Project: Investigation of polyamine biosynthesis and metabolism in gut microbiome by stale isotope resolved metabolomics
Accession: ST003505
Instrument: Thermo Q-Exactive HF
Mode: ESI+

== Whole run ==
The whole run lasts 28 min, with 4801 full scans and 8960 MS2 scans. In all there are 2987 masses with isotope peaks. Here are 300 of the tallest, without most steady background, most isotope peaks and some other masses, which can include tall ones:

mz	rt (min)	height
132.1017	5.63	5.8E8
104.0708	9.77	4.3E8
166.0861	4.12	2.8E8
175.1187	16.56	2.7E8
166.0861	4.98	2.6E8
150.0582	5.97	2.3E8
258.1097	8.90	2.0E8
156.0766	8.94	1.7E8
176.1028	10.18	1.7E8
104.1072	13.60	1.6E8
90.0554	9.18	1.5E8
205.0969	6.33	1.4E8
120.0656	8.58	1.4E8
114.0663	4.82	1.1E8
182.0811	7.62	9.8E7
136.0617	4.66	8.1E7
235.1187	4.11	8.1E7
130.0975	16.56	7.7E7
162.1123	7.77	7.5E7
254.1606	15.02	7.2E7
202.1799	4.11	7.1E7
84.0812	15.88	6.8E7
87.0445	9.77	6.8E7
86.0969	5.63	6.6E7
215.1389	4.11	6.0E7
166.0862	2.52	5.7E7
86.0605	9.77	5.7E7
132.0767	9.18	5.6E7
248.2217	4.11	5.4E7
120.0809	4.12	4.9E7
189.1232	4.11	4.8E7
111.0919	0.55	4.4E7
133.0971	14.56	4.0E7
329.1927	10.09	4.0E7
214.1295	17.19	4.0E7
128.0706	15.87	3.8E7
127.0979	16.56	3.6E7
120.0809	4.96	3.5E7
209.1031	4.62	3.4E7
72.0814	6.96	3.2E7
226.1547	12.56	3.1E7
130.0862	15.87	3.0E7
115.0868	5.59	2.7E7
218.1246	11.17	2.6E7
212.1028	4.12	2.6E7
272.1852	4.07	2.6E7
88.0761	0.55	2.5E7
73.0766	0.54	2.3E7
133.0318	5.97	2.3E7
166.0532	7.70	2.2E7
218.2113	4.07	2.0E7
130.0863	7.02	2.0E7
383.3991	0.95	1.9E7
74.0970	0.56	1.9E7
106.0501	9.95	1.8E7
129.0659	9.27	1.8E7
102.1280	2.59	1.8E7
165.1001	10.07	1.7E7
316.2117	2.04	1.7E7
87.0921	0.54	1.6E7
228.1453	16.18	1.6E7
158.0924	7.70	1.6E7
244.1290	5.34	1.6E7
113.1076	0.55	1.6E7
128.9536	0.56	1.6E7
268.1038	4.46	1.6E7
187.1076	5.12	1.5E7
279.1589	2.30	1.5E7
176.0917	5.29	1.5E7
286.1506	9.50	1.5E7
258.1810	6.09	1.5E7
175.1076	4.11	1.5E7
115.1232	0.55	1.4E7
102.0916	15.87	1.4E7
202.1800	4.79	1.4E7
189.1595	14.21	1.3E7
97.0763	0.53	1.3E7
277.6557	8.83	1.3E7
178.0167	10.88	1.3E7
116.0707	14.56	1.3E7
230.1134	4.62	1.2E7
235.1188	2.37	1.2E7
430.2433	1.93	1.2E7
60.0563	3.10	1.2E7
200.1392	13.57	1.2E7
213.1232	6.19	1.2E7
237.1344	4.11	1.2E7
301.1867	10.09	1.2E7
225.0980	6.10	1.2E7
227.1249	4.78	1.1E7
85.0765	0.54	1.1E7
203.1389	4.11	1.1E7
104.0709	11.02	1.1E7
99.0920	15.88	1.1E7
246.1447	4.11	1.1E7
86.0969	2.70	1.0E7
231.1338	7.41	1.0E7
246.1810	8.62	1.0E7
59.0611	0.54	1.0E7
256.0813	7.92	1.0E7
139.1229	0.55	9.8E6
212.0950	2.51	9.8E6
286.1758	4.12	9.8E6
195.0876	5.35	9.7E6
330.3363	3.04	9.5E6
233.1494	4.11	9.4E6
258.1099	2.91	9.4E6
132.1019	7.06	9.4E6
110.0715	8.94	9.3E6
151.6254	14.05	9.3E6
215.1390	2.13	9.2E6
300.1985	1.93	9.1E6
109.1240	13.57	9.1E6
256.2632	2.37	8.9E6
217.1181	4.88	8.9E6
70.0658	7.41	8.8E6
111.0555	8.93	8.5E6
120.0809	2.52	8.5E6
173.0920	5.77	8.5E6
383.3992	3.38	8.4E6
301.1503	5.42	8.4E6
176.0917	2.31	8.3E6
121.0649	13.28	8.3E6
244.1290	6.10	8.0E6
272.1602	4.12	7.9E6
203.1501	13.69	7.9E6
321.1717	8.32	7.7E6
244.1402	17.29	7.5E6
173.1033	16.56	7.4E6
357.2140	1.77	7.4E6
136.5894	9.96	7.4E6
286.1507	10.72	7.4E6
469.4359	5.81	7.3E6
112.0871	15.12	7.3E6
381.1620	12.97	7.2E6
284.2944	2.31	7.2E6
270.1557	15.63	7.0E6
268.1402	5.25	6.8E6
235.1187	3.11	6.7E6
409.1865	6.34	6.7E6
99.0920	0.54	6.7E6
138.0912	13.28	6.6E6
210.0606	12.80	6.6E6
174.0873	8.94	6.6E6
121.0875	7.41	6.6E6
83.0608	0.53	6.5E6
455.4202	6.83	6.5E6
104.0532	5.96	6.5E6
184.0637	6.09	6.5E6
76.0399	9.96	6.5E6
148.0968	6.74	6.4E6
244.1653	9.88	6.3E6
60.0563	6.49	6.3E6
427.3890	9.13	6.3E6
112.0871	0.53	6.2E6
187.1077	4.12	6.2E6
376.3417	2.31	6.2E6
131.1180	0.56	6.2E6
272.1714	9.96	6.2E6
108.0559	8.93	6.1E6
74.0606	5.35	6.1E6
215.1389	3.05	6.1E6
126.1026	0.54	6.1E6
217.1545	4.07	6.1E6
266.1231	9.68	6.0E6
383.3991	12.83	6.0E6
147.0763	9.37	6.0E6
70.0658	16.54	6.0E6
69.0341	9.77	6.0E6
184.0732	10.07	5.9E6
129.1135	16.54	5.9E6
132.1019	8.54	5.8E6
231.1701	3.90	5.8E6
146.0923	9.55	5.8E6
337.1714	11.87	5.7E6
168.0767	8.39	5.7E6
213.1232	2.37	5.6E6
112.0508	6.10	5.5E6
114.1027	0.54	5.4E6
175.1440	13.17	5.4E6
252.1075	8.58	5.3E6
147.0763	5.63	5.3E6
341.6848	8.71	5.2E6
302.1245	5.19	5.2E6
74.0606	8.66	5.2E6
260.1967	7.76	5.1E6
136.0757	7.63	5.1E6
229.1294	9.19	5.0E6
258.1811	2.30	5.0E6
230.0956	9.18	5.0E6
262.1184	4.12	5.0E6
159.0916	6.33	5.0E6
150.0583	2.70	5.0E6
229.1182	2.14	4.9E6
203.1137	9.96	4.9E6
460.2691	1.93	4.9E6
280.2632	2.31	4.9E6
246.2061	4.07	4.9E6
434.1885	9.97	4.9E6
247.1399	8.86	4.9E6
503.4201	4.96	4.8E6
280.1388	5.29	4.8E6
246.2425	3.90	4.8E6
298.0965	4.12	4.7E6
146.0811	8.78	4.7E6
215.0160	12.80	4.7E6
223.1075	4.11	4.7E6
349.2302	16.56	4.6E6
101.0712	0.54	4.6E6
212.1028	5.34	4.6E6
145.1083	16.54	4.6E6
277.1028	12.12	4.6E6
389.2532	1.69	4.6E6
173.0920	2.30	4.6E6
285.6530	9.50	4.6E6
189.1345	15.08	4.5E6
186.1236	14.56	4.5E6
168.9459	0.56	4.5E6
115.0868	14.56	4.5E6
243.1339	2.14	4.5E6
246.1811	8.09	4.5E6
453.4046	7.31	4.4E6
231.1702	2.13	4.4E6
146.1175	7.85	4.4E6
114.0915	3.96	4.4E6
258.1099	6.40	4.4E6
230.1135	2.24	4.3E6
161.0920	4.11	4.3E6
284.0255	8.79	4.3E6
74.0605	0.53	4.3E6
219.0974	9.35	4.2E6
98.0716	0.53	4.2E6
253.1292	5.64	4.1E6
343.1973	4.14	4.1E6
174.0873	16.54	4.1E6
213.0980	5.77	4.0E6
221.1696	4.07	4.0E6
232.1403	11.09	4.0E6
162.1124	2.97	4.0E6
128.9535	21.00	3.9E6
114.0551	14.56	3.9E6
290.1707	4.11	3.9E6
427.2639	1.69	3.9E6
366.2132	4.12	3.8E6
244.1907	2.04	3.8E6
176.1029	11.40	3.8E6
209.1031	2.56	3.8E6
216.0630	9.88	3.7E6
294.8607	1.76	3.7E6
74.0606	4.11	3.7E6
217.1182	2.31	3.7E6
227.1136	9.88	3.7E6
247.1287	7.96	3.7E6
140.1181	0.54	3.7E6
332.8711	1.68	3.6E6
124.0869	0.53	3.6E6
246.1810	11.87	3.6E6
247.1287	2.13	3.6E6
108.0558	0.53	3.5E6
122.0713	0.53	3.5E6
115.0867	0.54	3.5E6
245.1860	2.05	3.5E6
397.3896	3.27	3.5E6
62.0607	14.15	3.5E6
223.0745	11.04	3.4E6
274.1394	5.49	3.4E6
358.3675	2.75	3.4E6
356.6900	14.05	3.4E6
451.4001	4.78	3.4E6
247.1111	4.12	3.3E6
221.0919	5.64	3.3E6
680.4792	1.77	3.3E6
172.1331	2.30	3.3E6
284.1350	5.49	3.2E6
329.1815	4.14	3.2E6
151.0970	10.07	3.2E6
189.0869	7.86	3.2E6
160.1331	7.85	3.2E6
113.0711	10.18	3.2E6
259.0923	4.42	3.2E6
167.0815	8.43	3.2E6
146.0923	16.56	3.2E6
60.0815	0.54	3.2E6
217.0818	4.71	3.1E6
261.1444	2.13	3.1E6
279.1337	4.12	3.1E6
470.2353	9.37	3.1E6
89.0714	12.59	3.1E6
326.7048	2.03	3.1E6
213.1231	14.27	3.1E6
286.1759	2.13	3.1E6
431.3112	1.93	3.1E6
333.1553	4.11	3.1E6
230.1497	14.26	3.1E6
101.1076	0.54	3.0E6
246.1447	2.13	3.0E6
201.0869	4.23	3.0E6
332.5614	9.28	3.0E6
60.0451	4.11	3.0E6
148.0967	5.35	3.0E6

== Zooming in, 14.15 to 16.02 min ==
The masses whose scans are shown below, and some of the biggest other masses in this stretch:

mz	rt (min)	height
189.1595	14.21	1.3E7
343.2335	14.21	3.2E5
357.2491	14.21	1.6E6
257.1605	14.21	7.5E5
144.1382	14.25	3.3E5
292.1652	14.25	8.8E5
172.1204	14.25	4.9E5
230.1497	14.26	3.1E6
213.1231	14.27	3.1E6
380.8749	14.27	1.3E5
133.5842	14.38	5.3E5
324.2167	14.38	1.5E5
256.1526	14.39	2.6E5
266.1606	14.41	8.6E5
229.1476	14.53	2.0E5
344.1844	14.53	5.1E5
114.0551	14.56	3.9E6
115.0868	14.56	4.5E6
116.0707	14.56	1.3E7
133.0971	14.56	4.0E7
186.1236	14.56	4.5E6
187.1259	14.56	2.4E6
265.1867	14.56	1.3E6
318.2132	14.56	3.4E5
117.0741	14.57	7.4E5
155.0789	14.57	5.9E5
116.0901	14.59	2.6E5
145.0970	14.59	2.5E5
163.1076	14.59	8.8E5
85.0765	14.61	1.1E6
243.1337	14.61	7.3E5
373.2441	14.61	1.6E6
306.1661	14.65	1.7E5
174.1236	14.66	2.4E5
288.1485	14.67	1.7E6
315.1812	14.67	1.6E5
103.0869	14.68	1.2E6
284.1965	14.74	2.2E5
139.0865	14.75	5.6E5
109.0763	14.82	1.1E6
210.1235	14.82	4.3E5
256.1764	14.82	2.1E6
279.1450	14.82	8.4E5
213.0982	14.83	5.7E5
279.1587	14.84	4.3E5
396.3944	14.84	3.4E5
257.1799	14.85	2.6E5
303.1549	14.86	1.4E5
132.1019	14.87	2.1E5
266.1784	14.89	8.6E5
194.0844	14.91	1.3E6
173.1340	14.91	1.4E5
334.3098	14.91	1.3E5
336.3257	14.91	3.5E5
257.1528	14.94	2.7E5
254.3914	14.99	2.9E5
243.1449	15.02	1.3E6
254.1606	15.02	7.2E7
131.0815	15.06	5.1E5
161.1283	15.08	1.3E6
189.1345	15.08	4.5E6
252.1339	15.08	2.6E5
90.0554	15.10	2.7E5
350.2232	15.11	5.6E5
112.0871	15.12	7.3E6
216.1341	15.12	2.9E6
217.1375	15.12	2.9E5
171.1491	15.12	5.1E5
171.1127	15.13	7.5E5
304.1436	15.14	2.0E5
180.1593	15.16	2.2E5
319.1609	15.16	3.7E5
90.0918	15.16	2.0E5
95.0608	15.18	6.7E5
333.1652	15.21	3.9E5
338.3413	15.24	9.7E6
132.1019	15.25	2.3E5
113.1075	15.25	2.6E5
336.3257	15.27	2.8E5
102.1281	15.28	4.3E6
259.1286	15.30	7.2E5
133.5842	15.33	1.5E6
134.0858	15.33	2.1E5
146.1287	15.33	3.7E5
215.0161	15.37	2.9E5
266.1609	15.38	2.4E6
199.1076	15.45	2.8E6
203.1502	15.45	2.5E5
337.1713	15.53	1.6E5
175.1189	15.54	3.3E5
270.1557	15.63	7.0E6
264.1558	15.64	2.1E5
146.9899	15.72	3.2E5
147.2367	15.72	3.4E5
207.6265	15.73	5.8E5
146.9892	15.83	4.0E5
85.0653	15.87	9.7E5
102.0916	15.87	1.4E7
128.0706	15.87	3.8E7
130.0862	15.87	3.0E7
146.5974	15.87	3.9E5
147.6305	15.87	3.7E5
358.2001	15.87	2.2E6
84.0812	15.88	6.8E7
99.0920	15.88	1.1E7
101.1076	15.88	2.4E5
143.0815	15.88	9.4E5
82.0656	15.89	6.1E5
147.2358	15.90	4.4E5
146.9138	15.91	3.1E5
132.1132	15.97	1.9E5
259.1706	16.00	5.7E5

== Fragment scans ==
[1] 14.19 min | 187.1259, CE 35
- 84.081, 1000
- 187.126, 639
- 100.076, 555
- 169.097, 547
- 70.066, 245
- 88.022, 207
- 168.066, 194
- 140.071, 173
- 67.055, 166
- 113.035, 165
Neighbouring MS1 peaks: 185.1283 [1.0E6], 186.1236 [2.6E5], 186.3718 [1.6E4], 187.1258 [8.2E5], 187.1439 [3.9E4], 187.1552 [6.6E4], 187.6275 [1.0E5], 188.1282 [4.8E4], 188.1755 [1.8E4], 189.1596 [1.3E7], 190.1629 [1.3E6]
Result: Best ion formula, uncertain: C9H19N2S+. This scan alone may not settle the call.

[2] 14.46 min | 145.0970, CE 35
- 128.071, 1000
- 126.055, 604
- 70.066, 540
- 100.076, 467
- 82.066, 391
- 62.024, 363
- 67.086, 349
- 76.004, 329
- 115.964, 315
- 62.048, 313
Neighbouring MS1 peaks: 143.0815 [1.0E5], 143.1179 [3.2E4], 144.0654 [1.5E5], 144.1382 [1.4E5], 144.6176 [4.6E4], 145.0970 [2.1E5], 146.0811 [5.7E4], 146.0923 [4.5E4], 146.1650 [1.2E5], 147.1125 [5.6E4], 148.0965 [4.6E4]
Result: Likely formula C6H12N2O2 ([M+H]+, ion C6H13N2O2+).
Annotated peaks: m/z 62.024 CH4NO2+ (C5H9N lost) | m/z 70.066 C4H8N+ (C2H5NO2 lost) | m/z 82.066 C5H8N+ (CH5NO2 lost) | m/z 100.076 C5H10NO+ (CH3NO lost) | m/z 128.071 C6H10NO2+ (NH3 lost)

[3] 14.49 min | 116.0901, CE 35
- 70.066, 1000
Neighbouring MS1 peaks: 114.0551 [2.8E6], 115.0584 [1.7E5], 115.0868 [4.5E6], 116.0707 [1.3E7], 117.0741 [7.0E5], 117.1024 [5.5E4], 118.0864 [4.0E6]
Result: Likely formula C5H10N2O ([M+H]+, ion C5H11N2O+). What was isolated is the M+1 isotope of that ion. The spectrum may be mixed.

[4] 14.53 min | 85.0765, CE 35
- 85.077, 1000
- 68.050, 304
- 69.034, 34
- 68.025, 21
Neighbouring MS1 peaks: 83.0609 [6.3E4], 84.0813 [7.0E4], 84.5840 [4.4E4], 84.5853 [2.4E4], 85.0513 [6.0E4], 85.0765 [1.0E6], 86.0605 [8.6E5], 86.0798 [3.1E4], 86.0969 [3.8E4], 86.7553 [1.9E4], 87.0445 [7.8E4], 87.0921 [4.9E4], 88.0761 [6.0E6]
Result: Likely formula C4H8N2 ([M+H]+, ion C4H9N2+).
Annotated peaks: m/z 68.050 C4H6N+ (NH3 lost) | m/z 85.077 C4H9N2+ precursor

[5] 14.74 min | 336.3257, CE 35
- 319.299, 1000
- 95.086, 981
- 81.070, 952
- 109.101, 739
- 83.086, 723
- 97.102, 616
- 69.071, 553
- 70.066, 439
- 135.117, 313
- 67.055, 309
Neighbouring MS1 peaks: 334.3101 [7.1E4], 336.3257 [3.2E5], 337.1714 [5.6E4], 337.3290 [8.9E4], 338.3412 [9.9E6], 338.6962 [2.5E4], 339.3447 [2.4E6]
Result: Likely formula C22H41NO ([M+H]+, ion C22H42NO+).
Annotated peaks: m/z 67.055 C5H7+ | m/z 69.071 C5H9+ | m/z 70.066 C4H8N+ | m/z 81.070 C6H9+ | m/z 83.086 C6H11+ | m/z 95.086 C7H11+ | m/z 97.102 C7H13+ | m/z 109.101 C8H13+ | m/z 135.117 C10H15+ | m/z 319.299 C22H39O+ (NH3 lost)

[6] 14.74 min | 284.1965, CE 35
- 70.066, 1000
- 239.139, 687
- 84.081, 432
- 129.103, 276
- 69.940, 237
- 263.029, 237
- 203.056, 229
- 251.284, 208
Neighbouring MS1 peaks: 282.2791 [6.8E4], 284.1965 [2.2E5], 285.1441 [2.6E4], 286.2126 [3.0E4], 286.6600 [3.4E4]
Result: Candidate ion formulas, none certain: C14H26N3O3+, score 0.58. Top candidate: [M+H]+ of C14H25N3O3. Under C14H26N3O3+: assigned ions: 239.139 C12H19N2O3+, 129.103 C6H13N2O+, 84.081 C5H10N+, 70.066 C4H8N+. Neutral losses: C2H7N to 239.139.

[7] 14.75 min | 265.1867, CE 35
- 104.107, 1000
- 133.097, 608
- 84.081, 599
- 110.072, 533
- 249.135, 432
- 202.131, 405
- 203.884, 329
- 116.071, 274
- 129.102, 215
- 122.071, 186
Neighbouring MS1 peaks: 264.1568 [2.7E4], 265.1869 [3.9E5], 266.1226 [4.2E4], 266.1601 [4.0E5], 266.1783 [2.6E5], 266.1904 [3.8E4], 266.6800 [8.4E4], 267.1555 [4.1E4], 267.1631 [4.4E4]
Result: The ion is C10H25N4O4+. This scan alone may not settle the call.
Annotated peaks: m/z 84.081 C5H10N+ | m/z 104.107 C5H14NO+ | m/z 110.072 C5H8N3+ | m/z 116.071 C5H10NO2+ | m/z 122.071 C6H8N3+ | m/z 129.102 C6H13N2O+ | m/z 133.097 C5H13N2O2+

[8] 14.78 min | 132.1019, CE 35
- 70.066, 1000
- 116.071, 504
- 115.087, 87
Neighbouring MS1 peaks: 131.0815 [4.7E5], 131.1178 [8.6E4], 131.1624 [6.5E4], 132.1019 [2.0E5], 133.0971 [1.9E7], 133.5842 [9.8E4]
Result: Small ions: 116.071 C5H10NO2+, 70.066 C4H8N+.

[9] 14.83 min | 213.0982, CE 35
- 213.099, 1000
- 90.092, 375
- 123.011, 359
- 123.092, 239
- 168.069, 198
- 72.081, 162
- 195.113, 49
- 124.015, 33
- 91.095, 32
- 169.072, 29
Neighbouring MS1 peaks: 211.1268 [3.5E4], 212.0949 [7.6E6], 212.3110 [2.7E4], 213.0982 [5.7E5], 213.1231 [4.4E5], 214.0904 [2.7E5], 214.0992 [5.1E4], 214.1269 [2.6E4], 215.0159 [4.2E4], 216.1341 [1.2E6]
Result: The ion is C7H18NO4S+. Likely class: Organic sulfonic acids and derivatives. What was isolated is the M+1 isotope of that ion.

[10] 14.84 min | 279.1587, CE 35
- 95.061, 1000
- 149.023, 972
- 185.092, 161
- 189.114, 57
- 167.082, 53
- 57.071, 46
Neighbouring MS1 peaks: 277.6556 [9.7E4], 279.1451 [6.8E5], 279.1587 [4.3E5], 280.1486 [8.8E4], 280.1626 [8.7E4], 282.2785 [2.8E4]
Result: Likely formula C16H22O4 ([M+H]+, ion C16H23O4+). The spectrum may be mixed.

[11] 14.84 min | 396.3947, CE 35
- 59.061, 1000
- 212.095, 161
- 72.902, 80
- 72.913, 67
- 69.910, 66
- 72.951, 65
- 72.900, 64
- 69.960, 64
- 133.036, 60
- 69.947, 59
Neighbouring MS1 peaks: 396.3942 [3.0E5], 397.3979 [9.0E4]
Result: Best ion formula, uncertain: C24H50N3O+. This ion alone may not settle the call.
Annotated peaks: m/z 59.061 C2H7N2+

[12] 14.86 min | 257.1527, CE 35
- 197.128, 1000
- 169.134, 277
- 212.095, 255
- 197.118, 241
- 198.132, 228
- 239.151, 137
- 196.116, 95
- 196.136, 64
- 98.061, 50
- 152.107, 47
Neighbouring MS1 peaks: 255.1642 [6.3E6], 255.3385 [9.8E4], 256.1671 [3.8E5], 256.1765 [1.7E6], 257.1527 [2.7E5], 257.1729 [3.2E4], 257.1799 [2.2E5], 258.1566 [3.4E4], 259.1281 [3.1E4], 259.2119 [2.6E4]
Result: Neutral losses: C2H7N to 212.095.

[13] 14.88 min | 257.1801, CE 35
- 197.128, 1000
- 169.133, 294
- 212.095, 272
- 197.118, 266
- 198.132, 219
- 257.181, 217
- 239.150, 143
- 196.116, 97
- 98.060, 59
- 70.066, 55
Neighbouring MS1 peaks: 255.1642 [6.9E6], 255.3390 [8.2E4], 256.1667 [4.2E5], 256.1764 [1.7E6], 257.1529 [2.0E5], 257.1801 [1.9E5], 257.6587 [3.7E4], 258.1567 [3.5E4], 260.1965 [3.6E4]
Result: Small ions: 70.066 C4H8N+. The spectrum may be mixed.

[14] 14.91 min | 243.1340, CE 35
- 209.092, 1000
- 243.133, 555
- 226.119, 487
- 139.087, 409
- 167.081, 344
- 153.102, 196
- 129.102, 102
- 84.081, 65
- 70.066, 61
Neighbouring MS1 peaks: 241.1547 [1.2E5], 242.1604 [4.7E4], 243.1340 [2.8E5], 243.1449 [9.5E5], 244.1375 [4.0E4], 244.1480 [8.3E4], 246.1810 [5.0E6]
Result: Best ion formula, uncertain: C11H19N2O4+. The spectrum may be mixed.
Annotated peaks: m/z 70.066 C4H8N+ | m/z 84.081 C5H10N+ | m/z 129.102 C6H13N2O+ | m/z 139.087 C7H11N2O+ | m/z 153.102 C8H13N2O+ (C3H6O3 lost) | m/z 167.081 C8H11N2O2+ (C3H8O2 lost) | m/z 209.092 C10H13N2O3+ | m/z 243.133 C11H19N2O4+ precursor

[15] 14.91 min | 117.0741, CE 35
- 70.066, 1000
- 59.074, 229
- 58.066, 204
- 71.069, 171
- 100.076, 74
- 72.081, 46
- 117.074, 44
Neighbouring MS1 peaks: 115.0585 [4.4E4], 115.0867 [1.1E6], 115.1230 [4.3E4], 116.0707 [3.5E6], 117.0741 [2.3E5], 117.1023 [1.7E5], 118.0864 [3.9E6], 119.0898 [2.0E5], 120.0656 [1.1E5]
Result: [M+H]+ of C5H9NO2, probably Proline, O=C(O)C1CCCN1. Likely class: Carboxylic acids and derivatives. What was isolated is the M+1 isotope of that ion.

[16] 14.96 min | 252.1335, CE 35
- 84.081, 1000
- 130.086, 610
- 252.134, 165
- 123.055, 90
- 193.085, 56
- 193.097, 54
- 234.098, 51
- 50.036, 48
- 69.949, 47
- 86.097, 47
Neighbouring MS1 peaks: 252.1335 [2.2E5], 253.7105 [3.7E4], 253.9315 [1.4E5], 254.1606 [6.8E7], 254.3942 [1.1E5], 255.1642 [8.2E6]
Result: Small ions: 130.086 C6H12NO2+, 123.055 C6H7N2O+, 84.081 C5H10N+.

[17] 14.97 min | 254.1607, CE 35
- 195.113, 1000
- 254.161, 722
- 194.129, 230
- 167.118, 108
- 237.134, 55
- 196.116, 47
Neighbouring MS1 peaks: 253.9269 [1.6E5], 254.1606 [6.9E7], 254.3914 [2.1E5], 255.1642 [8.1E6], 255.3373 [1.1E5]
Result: Tentatively Verpacamide A, NC(N)=NCCCC1NC(=O)C2CCCN2C1=O or a related isomer (C11H19N5O2, [M+H]+). Likely class: Carboxylic acids and derivatives.
Annotated peaks: m/z 167.118 C9H15N2O+ (C2H5N3O lost) | m/z 194.129 C10H16N3O+ (CH4N2O lost) | m/z 195.113 C10H15N2O2+ (CH5N3 lost) | m/z 237.134 C11H17N4O2+ (NH3 lost) | m/z 254.161 C11H20N5O2+ precursor

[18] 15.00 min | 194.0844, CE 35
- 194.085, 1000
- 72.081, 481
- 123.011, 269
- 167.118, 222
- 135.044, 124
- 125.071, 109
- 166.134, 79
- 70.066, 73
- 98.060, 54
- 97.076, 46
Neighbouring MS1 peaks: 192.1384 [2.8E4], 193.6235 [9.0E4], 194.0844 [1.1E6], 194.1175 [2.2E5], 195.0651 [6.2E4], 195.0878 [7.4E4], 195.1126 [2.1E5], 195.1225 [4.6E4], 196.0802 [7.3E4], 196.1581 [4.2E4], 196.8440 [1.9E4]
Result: Best ion formula, uncertain: C7H16NO3S+.
Structure candidates, most likely first: 3-[2-hydroxypropyl(methyl)amino]propane-1-sulfonic acid, CC(O)CN(C)CCCS(=O)(=O)O as [M+H-H2O]+, p=0.15 | C=C[N+](C)(C)CCCS(=O)(=O)O as [M]+ (in silico), p=0.12 | C[N+](C)(CCO)CCCS(=O)(=O)[O-] as [M+H-H2O]+, p=0.05 | not listed, p=0.68
Annotated peaks: m/z 70.066 C4H8N+ | m/z 72.081 C4H10N+ | m/z 98.060 C5H8NO+ | m/z 123.011 C3H7O3S+ (C4H9N lost) | m/z 194.085 C7H16NO3S+ precursor

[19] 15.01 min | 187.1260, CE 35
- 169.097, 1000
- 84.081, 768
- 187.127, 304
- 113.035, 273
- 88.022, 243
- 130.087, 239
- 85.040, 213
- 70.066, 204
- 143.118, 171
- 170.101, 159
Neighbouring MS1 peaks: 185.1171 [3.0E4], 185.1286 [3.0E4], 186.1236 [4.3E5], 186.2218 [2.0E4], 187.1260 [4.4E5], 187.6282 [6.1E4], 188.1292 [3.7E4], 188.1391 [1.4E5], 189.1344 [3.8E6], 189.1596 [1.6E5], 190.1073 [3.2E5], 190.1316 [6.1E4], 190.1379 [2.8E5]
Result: Small ions: 84.081 C5H10N+.

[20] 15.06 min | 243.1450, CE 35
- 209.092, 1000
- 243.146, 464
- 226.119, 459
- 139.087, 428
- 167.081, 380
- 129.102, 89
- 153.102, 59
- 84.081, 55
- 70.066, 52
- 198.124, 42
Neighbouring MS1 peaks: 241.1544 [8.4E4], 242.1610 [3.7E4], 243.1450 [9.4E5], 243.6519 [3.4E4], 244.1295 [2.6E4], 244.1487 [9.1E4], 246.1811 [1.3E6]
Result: The ion is C10H19N4O3+. Likely class: Carboxylic acids and derivatives.
Structure candidates for C10H18N4O3 [M+H]+, most likely first: 2-amino-N-(2-oxoazepan-3-yl)butanediamide, NC(=O)CC(N)C(=O)NC1CCCCNC1=O, p=0.29 | 2-[5-(4-aminobutyl)-3,6-dioxopiperazin-2-yl]acetamide, NCCCCC1NC(=O)C(CC(N)=O)NC1=O (in silico), p=0.03 | not listed, p=0.68
Annotated peaks: m/z 70.066 C4H8N+ | m/z 84.081 C5H10N+ | m/z 129.102 C6H13N2O+ | m/z 139.087 C7H11N2O+ | m/z 153.102 C8H13N2O+ (C2H6N2O2 lost) | m/z 167.081 C8H11N2O2+ (C2H8N2O lost) | m/z 198.124 C9H16N3O2+ (CH3NO lost) | m/z 226.119 C10H16N3O3+ (NH3 lost) | m/z 243.146 C10H19N4O3+ precursor

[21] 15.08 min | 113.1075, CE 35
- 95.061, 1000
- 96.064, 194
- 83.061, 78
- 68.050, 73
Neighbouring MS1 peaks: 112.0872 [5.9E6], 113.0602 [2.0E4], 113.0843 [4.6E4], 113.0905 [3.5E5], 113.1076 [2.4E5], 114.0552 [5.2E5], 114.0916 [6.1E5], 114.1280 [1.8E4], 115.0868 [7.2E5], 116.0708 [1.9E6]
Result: Likely formula C6H12N2 ([M+H]+, ion C6H13N2+). Much of the strong signal is not assigned to this ion. The spectrum may be mixed.

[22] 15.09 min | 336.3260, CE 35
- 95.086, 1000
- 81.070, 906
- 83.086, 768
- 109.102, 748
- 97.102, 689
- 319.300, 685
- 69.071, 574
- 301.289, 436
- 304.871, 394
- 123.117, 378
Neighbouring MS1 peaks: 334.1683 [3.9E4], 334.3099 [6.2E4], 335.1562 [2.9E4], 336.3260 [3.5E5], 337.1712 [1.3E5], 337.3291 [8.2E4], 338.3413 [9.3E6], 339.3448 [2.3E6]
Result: The ion is C22H42NO+.
Annotated peaks: m/z 69.071 C5H9+ | m/z 81.070 C6H9+ | m/z 83.086 C6H11+ | m/z 95.086 C7H11+ | m/z 97.102 C7H13+ | m/z 109.102 C8H13+ | m/z 123.117 C9H15+ | m/z 301.289 C22H37+ (H2O + NH3 lost) | m/z 319.300 C22H39O+ (NH3 lost)

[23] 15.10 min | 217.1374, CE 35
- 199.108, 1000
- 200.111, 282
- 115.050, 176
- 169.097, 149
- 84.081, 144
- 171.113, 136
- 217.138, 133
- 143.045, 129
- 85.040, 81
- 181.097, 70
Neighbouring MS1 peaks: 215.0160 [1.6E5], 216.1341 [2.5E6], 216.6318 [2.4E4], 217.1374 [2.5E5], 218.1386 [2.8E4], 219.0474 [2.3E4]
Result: The ion is C9H18N3O3+. What was isolated is the M+1 isotope of that ion.

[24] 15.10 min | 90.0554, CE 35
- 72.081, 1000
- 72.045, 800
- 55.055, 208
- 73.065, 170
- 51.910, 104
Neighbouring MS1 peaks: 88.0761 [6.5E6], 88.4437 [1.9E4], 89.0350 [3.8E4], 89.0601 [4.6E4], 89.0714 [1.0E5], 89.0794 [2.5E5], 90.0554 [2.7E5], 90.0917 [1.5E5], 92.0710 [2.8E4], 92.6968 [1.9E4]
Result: Likely formula C3H7NO2 ([M+H]+, ion C3H8NO2+).

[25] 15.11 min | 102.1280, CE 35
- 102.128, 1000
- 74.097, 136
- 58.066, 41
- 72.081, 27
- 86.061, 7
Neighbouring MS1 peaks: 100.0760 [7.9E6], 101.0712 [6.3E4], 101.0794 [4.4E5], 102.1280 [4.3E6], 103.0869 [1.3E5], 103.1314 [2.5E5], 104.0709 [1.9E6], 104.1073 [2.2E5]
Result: Tentatively Triethylamine, CCN(CC)CC (C6H15N, [M+H]+). Likely class: Organonitrogen compounds.
Structure candidates for C6H15N [M+H]+, most likely first: Triethylamine, CCN(CC)CC, p=0.55 | not listed, p=0.45
Annotated peaks: m/z 58.066 C3H8N+ (C3H8 lost) | m/z 72.081 C4H10N+ (C2H6 lost) | m/z 74.097 C4H12N+ (C2H4 lost) | m/z 102.128 C6H16N+ precursor

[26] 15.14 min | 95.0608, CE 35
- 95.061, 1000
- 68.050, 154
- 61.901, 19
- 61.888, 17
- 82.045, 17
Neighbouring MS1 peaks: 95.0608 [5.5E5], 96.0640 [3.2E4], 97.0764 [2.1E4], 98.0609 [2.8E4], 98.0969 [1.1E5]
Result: Best ion formula, uncertain: C5H7N2+.
Structure candidates for C5H6N2 [M+H]+, most likely first: 2-methylpyrazine, Cc1cnccn1, p=0.34 | not listed, p=0.66
Annotated peaks: m/z 68.050 C4H6N+ (HCN lost) | m/z 95.061 C5H7N2+ precursor

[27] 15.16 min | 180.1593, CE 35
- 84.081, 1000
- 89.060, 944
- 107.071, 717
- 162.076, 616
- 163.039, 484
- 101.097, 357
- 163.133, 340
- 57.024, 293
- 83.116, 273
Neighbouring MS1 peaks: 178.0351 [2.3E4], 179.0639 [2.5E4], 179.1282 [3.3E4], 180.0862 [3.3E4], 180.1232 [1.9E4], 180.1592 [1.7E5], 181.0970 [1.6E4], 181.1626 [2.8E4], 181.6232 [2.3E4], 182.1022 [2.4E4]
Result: The ion is C8H22NO3+.
Annotated peaks: m/z 84.081 C5H10N+ | m/z 89.060 C4H9O2+ | m/z 101.097 C6H13O+ | m/z 107.071 C4H11O3+ (C4H11N lost) | m/z 163.133 C8H19O3+ (NH3 lost)

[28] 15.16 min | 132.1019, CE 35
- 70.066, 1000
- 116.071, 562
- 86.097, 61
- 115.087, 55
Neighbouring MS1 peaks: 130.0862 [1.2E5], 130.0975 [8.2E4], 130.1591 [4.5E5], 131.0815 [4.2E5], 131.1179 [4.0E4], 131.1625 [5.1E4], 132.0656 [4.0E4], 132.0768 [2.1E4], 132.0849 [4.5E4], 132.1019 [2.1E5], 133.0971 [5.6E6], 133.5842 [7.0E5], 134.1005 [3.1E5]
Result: Likely formula C6H13NO2 ([M+H]+, ion C6H14NO2+).
Structure candidates for C6H13NO2 [M+H]+, most likely first: Leucine, CC(C)CC(N)C(=O)O, p=0.13 | not listed, p=0.87
Annotated peaks: m/z 70.066 C4H8N+ (C2H6O2 lost) | m/z 86.097 C5H12N+ (CH2O2 lost) | m/z 116.071 C5H10NO2+ (CH4 lost)

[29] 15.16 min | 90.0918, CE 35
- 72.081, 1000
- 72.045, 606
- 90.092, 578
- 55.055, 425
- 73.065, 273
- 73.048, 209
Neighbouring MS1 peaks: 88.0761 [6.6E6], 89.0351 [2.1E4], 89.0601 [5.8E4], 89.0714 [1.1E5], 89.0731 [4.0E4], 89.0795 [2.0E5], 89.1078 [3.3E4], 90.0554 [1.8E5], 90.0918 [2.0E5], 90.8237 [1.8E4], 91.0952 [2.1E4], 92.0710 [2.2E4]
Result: Neutral losses: NH3 to 73.065, H2O to 72.081, H2O + NH3 to 55.055. Small ions: 73.065 C4H9O+, 72.081 C4H10N+.

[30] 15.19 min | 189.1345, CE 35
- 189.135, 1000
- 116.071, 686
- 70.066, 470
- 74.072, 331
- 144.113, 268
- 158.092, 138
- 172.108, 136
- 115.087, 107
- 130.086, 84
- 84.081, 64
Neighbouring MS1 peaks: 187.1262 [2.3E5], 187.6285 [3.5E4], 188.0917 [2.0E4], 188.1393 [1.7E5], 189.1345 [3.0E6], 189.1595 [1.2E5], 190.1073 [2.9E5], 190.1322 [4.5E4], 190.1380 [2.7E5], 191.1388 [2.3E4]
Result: C7H16N4O2, seen as [M+H]+. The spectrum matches Targinine, N(C)C(=N)NCCCC(N)C(=O)O (MSI level 2). Belongs to Organic acids and derivatives / Carboxylic acids and derivatives.
Annotated peaks: m/z 70.066 C4H8N+ | m/z 115.087 C5H11N2O+ (C2H6N2O lost) | m/z 116.071 C5H10NO2+ from *CCCC(N)C(=O)O | m/z 144.113 C6H14N3O+ (CH3NO lost) | m/z 158.092 C6H12N3O2+ (CH5N lost) | m/z 172.108 C7H14N3O2+ (NH3 lost) | m/z 189.135 C7H17N4O2+ precursor

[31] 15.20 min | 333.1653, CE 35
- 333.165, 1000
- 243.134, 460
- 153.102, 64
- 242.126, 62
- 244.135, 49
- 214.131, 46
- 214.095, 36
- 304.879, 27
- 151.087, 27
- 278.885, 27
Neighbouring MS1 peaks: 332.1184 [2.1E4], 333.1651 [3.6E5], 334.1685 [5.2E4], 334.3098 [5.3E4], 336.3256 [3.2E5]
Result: Candidate ion formulas, none certain: C14H25N2O7+, score 0.68. Top candidate: [M+H]+ of C14H24N2O7. Under C14H25N2O7+: assigned product ions: 243.134 C11H19N2O4+, 153.102 C8H13N2O+, 151.087 C8H11N2O+. Neutral losses: C6H12O6 to 153.102.

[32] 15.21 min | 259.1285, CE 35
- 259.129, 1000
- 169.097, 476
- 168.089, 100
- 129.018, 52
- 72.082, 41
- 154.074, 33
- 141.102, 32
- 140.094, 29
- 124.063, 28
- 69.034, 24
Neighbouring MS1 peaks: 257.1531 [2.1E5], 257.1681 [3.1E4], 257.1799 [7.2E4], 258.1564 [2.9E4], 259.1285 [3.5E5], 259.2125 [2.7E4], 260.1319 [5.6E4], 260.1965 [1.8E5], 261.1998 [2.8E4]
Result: The ion is C11H19N2O5+.
Annotated peaks: m/z 69.034 C4H5O+ | m/z 72.082 C4H10N+ | m/z 129.018 C5H5O4+ | m/z 141.102 C7H13N2O+ | m/z 168.089 C8H12N2O2+• | m/z 169.097 C8H13N2O2+ (C3H6O3 lost) | m/z 259.129 C11H19N2O5+ precursor

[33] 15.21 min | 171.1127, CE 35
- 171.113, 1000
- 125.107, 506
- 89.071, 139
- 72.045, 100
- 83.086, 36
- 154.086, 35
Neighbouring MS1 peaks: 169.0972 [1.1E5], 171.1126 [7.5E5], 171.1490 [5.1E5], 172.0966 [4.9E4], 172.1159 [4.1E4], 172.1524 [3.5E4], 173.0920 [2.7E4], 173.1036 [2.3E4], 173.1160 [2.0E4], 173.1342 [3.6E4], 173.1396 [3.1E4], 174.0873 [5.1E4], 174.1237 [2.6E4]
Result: The ion is C8H15N2O2+.
Annotated peaks: m/z 72.045 C3H6NO+ (C5H9NO lost) | m/z 83.086 C6H11+ (C2H4N2O2 lost) | m/z 89.071 C3H9N2O+ (C5H6O lost) | m/z 125.107 C7H13N2+ (CH2O2 lost) | m/z 154.086 C8H12NO2+ (NH3 lost) | m/z 171.113 C8H15N2O2+ precursor

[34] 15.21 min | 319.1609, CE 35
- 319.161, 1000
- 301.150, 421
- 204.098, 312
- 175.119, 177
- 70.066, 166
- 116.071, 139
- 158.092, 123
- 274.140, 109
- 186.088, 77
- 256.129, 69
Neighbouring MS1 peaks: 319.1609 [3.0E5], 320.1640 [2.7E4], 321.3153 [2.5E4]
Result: Likely formula C12H22N4O6 ([M+H]+, ion C12H23N4O6+). Likely class: Carboxylic acids and derivatives.
Structure candidates for C12H22N4O6 [M+H]+, most likely first: Imidazolone A, NC(CCCN=C1NC(=O)C(CC(O)C(O)CO)N1)C(=O)O, p=0.32 | NC1=NC(CC(O)C(O)CO)C(=O)N1CCCC(N)C(=O)O, p=0.09 | N=C1NC(=O)C(CC(O)C(O)CO)N1CCCC(N)C(=O)O, p=0.07 | CC1(O)NC(=NCCCC(N)C(=O)O)NC(C)(C(=O)O)C1O, p=0.04 | not listed, p=0.48
Annotated peaks: m/z 70.066 C4H8N+ | m/z 116.071 C5H10NO2+ | m/z 158.092 C6H12N3O2+ | m/z 175.119 C6H15N4O2+ | m/z 186.088 C7H12N3O3+ | m/z 204.098 C7H14N3O4+ | m/z 274.140 C11H20N3O5+ (CH3NO lost) | m/z 319.161 C12H23N4O6+ precursor

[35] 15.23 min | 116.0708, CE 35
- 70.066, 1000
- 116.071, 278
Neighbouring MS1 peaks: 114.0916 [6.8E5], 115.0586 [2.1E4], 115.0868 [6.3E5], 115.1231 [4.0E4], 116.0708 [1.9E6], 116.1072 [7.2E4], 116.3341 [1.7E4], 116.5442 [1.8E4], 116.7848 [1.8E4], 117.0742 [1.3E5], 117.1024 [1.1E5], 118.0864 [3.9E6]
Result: The ion is C5H10NO2+. Likely class: Carboxylic acids and derivatives.
Structure candidates for C5H9NO2 [M+H]+, most likely first: Proline, O=C(O)C1CCCN1, p=0.18 | not listed, p=0.82
Annotated peaks: m/z 70.066 C4H8N+ (CH2O2 lost) | m/z 116.071 C5H10NO2+ precursor

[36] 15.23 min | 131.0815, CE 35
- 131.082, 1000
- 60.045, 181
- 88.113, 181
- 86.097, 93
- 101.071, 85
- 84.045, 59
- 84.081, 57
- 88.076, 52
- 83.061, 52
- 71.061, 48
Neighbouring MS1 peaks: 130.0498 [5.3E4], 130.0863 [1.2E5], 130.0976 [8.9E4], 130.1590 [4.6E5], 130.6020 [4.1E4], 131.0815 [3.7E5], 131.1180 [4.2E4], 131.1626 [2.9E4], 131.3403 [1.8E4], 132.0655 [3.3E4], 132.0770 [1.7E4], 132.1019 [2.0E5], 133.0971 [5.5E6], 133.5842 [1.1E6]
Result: The ion is C5H11N2O2+.
Annotated peaks: m/z 60.045 C2H6NO+ (C3H5NO lost) | m/z 71.061 C3H7N2+ (C2H4O2 lost) | m/z 83.061 C4H7N2+ (CH4O2 lost) | m/z 84.045 C4H6NO+ (CH5NO lost) | m/z 88.076 C4H10NO+ (HNCO lost) | m/z 101.071 C4H9N2O+ (CH2O lost) | m/z 131.082 C5H11N2O2+ precursor

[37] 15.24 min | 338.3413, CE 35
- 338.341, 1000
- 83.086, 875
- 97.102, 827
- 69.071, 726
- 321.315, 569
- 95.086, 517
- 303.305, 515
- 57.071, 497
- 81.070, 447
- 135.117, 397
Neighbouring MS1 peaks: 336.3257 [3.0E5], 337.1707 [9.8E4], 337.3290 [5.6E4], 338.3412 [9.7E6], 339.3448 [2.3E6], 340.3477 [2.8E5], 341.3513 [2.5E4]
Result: The ion is C22H44NO+. Likely class: Fatty Acyls.
Annotated peaks: m/z 57.071 C4H9+ | m/z 69.071 C5H9+ | m/z 81.070 C6H9+ | m/z 83.086 C6H11+ | m/z 95.086 C7H11+ | m/z 97.102 C7H13+ | m/z 135.117 C10H15+ | m/z 303.305 C22H39+ (H2O + NH3 lost) | m/z 321.315 C22H41O+ (NH3 lost) | m/z 338.341 C22H44NO+ precursor

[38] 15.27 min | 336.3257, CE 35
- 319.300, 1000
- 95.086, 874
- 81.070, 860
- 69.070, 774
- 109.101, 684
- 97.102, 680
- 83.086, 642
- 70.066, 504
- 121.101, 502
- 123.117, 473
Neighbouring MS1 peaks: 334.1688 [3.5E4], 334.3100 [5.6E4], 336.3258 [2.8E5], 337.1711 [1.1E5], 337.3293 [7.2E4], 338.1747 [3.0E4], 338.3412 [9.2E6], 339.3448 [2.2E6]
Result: The ion is C22H42NO+.
Annotated peaks: m/z 69.070 C5H9+ | m/z 70.066 C4H8N+ | m/z 81.070 C6H9+ | m/z 83.086 C6H11+ | m/z 95.086 C7H11+ | m/z 97.102 C7H13+ | m/z 109.101 C8H13+ | m/z 121.101 C9H13+ | m/z 123.117 C9H15+ | m/z 319.300 C22H39O+ (NH3 lost)

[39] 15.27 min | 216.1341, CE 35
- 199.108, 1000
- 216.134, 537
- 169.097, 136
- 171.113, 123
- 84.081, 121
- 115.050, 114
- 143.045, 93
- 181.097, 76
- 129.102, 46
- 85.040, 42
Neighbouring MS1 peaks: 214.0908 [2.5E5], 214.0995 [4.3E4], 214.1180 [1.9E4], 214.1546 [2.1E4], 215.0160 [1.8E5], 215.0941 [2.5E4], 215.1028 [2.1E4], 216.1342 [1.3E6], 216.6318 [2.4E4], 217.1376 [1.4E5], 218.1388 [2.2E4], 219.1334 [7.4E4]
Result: The ion is C9H18N3O3+. Likely class: Carboxylic acids and derivatives.
Annotated peaks: m/z 84.081 C5H10N+ | m/z 85.040 C3H5N2O+ | m/z 115.050 C4H7N2O2+ | m/z 129.102 C6H13N2O+ (C3H5NO2 lost) | m/z 143.045 C5H7N2O3+ (C4H11N lost) | m/z 169.097 C8H13N2O2+ (CH5NO lost) | m/z 171.113 C8H15N2O2+ (CH3NO lost) | m/z 181.097 C9H13N2O2+ (H2O + NH3 lost) | m/z 199.108 C9H15N2O3+ (NH3 lost) | m/z 216.134 C9H18N3O3+ precursor

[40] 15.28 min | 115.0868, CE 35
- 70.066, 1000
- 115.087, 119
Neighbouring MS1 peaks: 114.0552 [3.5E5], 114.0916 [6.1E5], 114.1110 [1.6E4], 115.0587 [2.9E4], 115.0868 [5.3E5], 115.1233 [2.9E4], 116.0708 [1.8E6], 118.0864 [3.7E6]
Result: Likely formula C5H10N2O ([M+H]+, ion C5H11N2O+).
Structure candidates, most likely first: 3-aminopiperidin-2-one, NC1CCCNC1=O as [M+H]+, p=0.23 | Ornithine, NCCCC(N)C(=O)O as [M+H-H2O]+, p=0.18 | prolinamide, NC(=O)C1CCCN1 as [M+H]+, p=0.11 | not listed, p=0.48
Annotated peaks: m/z 70.066 C4H8N+ (CH3NO lost) | m/z 115.087 C5H11N2O+ precursor

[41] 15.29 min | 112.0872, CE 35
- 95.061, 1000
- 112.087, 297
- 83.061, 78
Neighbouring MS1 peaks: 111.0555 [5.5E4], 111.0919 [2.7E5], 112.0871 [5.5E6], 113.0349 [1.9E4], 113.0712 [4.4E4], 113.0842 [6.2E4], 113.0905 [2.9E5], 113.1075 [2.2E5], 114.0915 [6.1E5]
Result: [M+H]+ of C5H9N3: Histamine, NCCc1c[nH]cn1. Likely class: Organonitrogen compounds.
Structure candidates for C5H9N3 [M+H]+, most likely first: Histamine, NCCc1c[nH]cn1, p=0.97 | not listed, p=0.03
Annotated peaks: m/z 83.061 C4H7N2+ (CH3N lost) | m/z 95.061 C5H7N2+ (NH3 lost) | m/z 112.087 C5H10N3+ precursor

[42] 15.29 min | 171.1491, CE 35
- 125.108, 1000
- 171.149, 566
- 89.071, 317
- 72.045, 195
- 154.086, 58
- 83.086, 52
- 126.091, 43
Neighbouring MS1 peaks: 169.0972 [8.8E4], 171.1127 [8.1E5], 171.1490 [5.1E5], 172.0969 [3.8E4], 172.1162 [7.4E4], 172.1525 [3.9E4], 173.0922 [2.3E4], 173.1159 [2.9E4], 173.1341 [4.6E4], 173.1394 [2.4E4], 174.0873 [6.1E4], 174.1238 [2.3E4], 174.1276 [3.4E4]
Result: Likely formula C9H18N2O ([M+H]+, ion C9H19N2O+). The spectrum may be mixed.
Annotated peaks: m/z 72.045 C3H6NO+ (C6H13N lost) | m/z 83.086 C6H11+ (C3H8N2O lost) | m/z 89.071 C3H9N2O+ (C6H10 lost) | m/z 125.108 C7H13N2+ (C2H6O lost) | m/z 126.091 C7H12NO+ (C2H7N lost) | m/z 171.149 C9H19N2O+ precursor

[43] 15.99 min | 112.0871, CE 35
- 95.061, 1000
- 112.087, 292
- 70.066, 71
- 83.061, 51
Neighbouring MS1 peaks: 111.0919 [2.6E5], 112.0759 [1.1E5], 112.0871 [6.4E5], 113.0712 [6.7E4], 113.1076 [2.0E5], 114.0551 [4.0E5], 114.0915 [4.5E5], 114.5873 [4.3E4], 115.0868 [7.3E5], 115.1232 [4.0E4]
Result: Likely formula C5H9N3 ([M+H]+, ion C5H10N3+).
Structure candidates for C5H9N3 [M+H]+, most likely first: Histamine, NCCc1c[nH]cn1, p=0.43 | not listed, p=0.57
Annotated peaks: m/z 70.066 C4H8N+ (CH2N2 lost) | m/z 83.061 C4H7N2+ (CH3N lost) | m/z 95.061 C5H7N2+ (NH3 lost) | m/z 112.087 C5H10N3+ precursor

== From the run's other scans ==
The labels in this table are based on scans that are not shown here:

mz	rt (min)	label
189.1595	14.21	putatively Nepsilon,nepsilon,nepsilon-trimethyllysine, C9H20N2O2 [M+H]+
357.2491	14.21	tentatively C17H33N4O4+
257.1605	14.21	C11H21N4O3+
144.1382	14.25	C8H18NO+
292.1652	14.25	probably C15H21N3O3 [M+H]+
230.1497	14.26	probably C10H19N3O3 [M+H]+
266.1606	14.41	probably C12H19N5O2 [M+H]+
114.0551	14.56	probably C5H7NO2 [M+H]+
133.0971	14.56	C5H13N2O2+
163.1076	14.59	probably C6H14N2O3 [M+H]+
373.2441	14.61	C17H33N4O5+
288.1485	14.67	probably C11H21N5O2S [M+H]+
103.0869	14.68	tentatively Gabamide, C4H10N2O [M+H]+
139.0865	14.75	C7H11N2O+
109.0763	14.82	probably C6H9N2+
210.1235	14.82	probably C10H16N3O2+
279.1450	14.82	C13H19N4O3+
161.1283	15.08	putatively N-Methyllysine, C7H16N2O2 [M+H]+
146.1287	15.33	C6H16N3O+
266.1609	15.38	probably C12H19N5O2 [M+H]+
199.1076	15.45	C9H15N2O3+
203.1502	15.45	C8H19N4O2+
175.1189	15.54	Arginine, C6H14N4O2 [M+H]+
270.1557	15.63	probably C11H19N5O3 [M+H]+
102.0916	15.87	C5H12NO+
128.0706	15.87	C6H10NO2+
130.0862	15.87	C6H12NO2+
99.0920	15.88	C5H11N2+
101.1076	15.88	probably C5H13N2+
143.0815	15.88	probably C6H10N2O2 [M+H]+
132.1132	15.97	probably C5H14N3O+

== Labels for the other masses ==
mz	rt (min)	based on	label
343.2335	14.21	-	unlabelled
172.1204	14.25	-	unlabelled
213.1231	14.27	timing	probably [M+H-NH3]+ of the molecule that gives 230.1497 (C10H19N3O3)
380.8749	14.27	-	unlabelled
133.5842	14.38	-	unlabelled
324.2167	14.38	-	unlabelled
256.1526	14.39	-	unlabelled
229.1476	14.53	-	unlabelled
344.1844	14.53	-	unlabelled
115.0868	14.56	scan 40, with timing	probably [M+H-H2O]+ of the molecule that gives 133.0971 (C5H12N2O2)
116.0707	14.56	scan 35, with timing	probably [M+H-NH3]+ of the molecule that gives 133.0971 (C5H12N2O2)
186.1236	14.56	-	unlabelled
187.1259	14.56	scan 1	tentatively C9H19N2S+
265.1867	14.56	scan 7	probably C10H25N4O4+
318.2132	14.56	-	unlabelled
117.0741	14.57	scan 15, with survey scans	probably an isotope peak of 116.0707
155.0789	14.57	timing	probably [M+Na]+ of the molecule that gives 133.0971 (C5H12N2O2)
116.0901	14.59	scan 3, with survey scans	probably an isotope peak of 115.0868
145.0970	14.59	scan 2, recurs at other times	probably C6H12N2O2 [M+H]+ (perhaps background, or a peak's tail)
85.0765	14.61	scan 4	probably C4H8N2 [M+H]+
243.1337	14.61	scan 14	tentatively C11H19N2O4+ (the spectrum may be mixed)
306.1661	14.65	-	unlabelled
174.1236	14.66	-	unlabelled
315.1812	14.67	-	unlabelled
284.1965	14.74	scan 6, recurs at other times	unlabelled (perhaps background, or a peak's tail)
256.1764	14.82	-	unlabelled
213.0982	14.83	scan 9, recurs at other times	perhaps an isotope peak of C7H18NO4S+ (perhaps background, or a peak's tail)
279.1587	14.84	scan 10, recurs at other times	probably C16H22O4 [M+H]+ (the spectrum may be mixed) (perhaps background, or a peak's tail)
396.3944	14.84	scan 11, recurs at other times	tentatively C24H50N3O+ (perhaps background, or a peak's tail)
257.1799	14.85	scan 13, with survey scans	probably an isotope peak of 256.1764
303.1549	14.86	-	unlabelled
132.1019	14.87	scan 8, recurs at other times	unlabelled (perhaps background, or a peak's tail)
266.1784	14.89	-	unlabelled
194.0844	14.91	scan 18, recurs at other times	tentatively C7H16NO3S+ (perhaps background, or a peak's tail)
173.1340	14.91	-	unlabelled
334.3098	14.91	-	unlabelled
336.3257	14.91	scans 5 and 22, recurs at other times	probably C22H41NO [M+H]+ (perhaps background, or a peak's tail)
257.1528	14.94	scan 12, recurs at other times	unlabelled (perhaps background, or a peak's tail)
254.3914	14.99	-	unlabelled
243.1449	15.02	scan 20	C10H19N4O3+
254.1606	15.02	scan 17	tentatively Verpacamide A or an isomer, C11H19N5O2 [M+H]+
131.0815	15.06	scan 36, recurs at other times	C5H11N2O2+ (perhaps background, or a peak's tail)
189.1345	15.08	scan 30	putatively Targinine, C7H16N4O2 [M+H]+
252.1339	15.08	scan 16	unlabelled
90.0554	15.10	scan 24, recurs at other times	probably C3H7NO2 [M+H]+ (perhaps background, or a peak's tail)
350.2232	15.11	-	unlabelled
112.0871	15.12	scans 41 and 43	Histamine, C5H9N3 [M+H]+
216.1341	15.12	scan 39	C9H18N3O3+
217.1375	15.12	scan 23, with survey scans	probably an isotope peak of 216.1341
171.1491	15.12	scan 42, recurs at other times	probably C9H18N2O [M+H]+ (the spectrum may be mixed) (perhaps background, or a peak's tail)
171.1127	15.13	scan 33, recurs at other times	C8H15N2O2+ (perhaps background, or a peak's tail)
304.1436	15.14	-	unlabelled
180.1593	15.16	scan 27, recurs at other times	C8H22NO3+ (perhaps background, or a peak's tail)
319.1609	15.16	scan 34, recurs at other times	probably C12H22N4O6 [M+H]+ (perhaps background, or a peak's tail)
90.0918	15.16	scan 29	unlabelled
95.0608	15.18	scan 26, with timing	probably [M+H-NH3]+ of the molecule that gives 112.0871 (Histamine)
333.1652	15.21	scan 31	unlabelled
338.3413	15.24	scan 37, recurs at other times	C22H44NO+ (perhaps background, or a peak's tail)
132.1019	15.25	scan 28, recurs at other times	probably C6H13NO2 [M+H]+ (perhaps background, or a peak's tail)
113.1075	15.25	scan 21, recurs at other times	probably C6H12N2 [M+H]+ (the spectrum may be mixed) (perhaps background, or a peak's tail)
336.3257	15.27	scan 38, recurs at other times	C22H42NO+ (perhaps background, or a peak's tail)
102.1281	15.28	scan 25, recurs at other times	tentatively Triethylamine, C6H15N [M+H]+, usually a lab contaminant (perhaps background, or a peak's tail)
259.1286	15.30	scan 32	C11H19N2O5+
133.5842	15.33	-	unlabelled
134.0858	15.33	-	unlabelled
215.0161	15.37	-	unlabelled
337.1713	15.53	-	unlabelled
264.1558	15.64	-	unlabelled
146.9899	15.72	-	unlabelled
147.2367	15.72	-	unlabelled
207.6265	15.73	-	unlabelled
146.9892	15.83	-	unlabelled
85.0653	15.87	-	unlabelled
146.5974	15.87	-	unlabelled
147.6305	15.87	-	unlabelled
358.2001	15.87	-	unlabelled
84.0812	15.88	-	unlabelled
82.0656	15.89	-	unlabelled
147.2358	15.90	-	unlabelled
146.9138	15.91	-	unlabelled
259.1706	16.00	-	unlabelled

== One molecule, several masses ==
- At 14.26 min, 2 masses probably come from one molecule, C10H19N3O3: 230.1497 [M+H]+ and 213.1231 [M+H-NH3]+.
- At 14.56 min, 4 masses probably come from one molecule, C5H12N2O2: 133.0971 [M+H]+, 155.0789 [M+Na]+, 115.0868 [M+H-H2O]+ and 116.0707 [M+H-NH3]+.
- At 15.12 min, 2 masses probably come from one molecule, Histamine (C5H9N3): 112.0871 [M+H]+ and 95.0608 [M+H-NH3]+.